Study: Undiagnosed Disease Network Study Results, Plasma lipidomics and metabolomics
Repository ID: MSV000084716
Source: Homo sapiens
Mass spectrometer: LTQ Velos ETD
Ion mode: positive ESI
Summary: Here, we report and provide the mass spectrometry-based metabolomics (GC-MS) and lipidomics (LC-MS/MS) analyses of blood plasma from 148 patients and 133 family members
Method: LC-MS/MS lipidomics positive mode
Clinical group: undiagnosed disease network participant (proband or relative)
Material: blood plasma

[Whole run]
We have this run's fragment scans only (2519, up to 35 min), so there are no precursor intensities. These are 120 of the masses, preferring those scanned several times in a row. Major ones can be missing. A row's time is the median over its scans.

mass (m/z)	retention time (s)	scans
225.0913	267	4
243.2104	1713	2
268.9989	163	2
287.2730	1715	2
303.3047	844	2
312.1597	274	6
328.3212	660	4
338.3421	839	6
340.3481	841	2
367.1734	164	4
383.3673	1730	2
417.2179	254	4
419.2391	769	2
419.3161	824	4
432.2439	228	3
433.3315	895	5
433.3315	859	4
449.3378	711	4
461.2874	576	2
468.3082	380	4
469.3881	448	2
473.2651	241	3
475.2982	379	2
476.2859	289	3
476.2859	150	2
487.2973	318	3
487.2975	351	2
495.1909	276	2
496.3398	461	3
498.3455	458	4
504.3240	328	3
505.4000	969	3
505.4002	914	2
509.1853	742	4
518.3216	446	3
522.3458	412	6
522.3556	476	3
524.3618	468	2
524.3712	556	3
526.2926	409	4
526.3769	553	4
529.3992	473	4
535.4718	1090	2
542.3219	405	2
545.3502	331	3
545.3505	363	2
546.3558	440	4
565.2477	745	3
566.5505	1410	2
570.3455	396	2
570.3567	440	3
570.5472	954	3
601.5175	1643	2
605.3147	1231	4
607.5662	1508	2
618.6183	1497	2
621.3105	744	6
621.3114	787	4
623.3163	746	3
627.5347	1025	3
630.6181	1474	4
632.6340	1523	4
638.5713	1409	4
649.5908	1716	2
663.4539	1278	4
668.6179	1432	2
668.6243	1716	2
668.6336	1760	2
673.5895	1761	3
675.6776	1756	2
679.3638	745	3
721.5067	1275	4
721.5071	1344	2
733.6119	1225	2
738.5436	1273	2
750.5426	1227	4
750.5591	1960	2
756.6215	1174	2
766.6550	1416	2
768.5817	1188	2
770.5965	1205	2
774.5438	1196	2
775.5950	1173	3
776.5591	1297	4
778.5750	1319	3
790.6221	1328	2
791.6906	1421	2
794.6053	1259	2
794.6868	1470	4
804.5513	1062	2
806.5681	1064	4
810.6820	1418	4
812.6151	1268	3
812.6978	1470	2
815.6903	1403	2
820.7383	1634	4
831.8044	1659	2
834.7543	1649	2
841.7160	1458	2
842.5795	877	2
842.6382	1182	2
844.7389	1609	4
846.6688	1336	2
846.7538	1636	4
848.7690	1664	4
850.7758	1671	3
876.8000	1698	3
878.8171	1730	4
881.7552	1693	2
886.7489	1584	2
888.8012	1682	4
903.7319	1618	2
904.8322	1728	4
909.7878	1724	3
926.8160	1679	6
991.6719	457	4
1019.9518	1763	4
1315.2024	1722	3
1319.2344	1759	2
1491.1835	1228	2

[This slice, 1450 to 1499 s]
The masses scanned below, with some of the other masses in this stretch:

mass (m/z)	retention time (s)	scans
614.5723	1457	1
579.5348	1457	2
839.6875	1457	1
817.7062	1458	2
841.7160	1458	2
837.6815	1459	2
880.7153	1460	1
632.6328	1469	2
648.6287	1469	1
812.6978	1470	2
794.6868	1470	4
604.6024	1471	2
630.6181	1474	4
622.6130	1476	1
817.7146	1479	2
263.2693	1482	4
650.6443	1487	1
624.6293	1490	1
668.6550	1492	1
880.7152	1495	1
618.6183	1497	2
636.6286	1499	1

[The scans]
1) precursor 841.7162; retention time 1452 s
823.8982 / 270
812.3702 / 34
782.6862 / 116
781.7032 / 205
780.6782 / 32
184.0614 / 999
Ion formula probably C49H98N2O6P+. A better scan would help confirm this.

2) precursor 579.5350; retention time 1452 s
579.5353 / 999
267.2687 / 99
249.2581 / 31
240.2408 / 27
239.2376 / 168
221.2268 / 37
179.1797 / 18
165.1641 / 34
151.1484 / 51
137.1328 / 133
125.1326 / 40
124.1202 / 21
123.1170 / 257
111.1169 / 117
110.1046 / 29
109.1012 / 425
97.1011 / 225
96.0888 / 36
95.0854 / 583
Ion formula probably C37H71O4+.
Peaks:
579.5353 C37H71O4+ (precursor)
267.2687 C18H35O+
249.2581 C18H33+
239.2376 C16H31O+
221.2268 C16H29+
165.1641 C12H21+
151.1484 C11H19+
137.1328 C10H17+
125.1326 C9H17+
123.1170 C9H15+
111.1169 C8H15+
109.1012 C8H13+
97.1011 C7H13+
95.0854 C7H11+

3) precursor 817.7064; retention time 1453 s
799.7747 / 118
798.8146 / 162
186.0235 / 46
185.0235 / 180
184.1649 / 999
Ion formula probably C47H96N2O6P+. The selected precursor is its M+2 isotope peak.

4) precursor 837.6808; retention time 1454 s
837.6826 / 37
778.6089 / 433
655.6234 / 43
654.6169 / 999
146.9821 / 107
Probably SM 42:1;O2, C47H95N2O6P, as [M+Na]+. Confidence 0.83.
Peaks:
837.6826 C47H95N2NaO6P+ (precursor)
778.6089 C44H86NNaO6P+ (C3H9N lost)
146.9821 C2H5NaO4P+

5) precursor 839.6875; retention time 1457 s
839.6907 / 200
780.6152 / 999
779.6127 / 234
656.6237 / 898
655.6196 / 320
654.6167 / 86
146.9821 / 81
Ion formula probably C47H95N2NaO6P+. The selected precursor is its M+2 isotope peak. Confidence 0.50.

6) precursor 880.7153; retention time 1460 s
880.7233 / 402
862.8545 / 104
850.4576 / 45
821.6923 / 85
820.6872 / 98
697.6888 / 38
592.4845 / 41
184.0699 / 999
Ion formula probably C52H99NO7P+.

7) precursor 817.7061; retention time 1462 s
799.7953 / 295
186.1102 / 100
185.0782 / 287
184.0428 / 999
A weak lead: SM 42:1;O2, C47H96N2O6P, [M]+. The selected precursor is its M+2 isotope peak. Confidence 0.61.

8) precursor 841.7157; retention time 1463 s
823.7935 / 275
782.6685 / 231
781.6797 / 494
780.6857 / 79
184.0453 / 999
Ion formula probably C49H98N2O6P+. A better scan would help confirm this.

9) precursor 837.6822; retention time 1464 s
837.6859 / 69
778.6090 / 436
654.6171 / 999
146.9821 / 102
Probably SM 42:1;O2, C47H95N2O6P, as [M+Na]+. Confidence 0.83.
Peaks:
837.6859 C47H95N2NaO6P+ (precursor)
778.6090 C44H86NNaO6P+ (C3H9N lost)
146.9821 C2H5NaO4P+

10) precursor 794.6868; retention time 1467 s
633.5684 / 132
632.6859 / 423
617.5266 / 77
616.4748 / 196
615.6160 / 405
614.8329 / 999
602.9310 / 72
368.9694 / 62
The ion is C48H92NO7+. A better scan would help confirm this. Much of the strong signal is not assigned to this ion.

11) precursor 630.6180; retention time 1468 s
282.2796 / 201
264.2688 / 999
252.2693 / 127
A weak lead: Cer 42:2;O2, C42H81NO3, [M+H-H2O]+. Confidence 0.67.
Peaks:
282.2796 C18H36NO+
264.2688 C18H34N+
252.2693 C17H34N+

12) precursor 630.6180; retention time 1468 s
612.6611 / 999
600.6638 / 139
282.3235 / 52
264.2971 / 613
The ion is C42H80NO2+. A better scan would help confirm this. Much of the strong signal is not assigned to this ion.

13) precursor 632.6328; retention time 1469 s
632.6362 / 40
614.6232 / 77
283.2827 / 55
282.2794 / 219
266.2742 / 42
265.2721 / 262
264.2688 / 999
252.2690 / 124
Cer 18:1;O2/24:0, C42H83NO3, [M+H-H2O]+; ceramide by its class-specific fragments. Double-bond positions are not determined.
Peaks:
632.6362 C42H82NO2+ (precursor)
614.6232 C42H80NO+ (H2O lost)
282.2794 C18H36NO+
264.2688 C18H34N+
252.2690 C17H34N+

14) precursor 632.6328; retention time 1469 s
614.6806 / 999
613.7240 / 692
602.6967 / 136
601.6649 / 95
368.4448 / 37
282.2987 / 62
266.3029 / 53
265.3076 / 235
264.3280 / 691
The ion is C42H82NO2+. A better scan would help confirm this. Much of the strong signal is not assigned to this ion.

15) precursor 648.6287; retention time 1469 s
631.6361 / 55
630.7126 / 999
Ion formula probably C42H82NO3+. Another ion of the same compound would help confirm this. Much of the strong signal is not assigned to this ion.

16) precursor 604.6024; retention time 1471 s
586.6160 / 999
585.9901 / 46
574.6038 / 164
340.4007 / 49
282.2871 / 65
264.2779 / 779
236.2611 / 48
The ion is C40H78NO2+. A better scan would help confirm this. Much of the strong signal is not assigned to this ion.

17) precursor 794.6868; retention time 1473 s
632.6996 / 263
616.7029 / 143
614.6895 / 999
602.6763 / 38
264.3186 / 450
The ion is C48H92NO7+. A better scan would help confirm this.

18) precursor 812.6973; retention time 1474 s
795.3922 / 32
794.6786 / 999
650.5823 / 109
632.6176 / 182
Ion formula probably C48H94NO8+.

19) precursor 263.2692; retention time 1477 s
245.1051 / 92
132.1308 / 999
Ion formula probably C14H35N2O2+. A better scan would help confirm this.

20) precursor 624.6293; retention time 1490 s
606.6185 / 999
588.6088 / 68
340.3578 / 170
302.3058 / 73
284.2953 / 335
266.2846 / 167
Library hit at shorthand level: Cer 40:0;O2 | C40H81NO3 | [M+H]+. Compound class: ceramide.
Peaks:
606.6185 C40H80NO2+ (H2O lost)
588.6088 C40H78NO+ (2 H2O lost)
340.3578 C22H46NO+
302.3058 C18H40NO2+
284.2953 C18H38NO+
266.2846 C18H36N+

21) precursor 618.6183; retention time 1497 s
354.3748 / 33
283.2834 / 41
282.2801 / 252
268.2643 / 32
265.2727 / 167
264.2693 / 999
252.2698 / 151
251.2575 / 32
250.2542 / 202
Level 3: Cer 18:1;O2/23:0 | C41H81NO3 | [M+H-H2O]+.
Peaks:
282.2801 C18H36NO+
264.2693 C18H34N+
252.2698 C17H34N+
250.2542 C17H32N+

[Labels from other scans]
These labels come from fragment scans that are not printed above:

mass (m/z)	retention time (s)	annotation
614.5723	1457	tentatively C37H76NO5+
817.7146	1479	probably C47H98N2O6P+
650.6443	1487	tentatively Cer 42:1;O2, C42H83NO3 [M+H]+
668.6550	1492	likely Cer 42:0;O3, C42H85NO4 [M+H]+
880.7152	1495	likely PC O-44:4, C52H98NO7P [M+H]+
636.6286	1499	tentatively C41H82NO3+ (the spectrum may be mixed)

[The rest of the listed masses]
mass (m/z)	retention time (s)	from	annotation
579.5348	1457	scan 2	tentatively C37H71O4+
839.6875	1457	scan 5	perhaps an isotope peak of C47H95N2NaO6P+
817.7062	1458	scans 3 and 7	perhaps an isotope peak of C47H96N2O6P+
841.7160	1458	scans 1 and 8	tentatively C49H98N2O6P+
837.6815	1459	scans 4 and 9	likely SM 42:1;O2, C47H95N2O6P [M+Na]+
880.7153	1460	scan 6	tentatively C52H99NO7P+
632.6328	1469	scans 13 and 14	Cer 18:1;O2/24:0, C42H83NO3 [M+H-H2O]+
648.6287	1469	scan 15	tentatively C42H82NO3+ (the spectrum may be mixed)
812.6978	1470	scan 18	tentatively C48H94NO8+
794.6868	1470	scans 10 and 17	probably C48H92NO7+ (the spectrum may be mixed)
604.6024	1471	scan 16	probably C40H78NO2+ (the spectrum may be mixed)
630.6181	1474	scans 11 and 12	tentatively Cer 42:2;O2, C42H81NO3 [M+H-H2O]+
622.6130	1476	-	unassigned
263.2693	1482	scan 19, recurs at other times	tentatively C14H35N2O2+ (perhaps background, or a peak's tail)
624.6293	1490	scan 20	putatively Cer 40:0;O2, C40H81NO3 [M+H]+
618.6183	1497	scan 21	Cer 18:1;O2/23:0, C41H81NO3 [M+H-H2O]+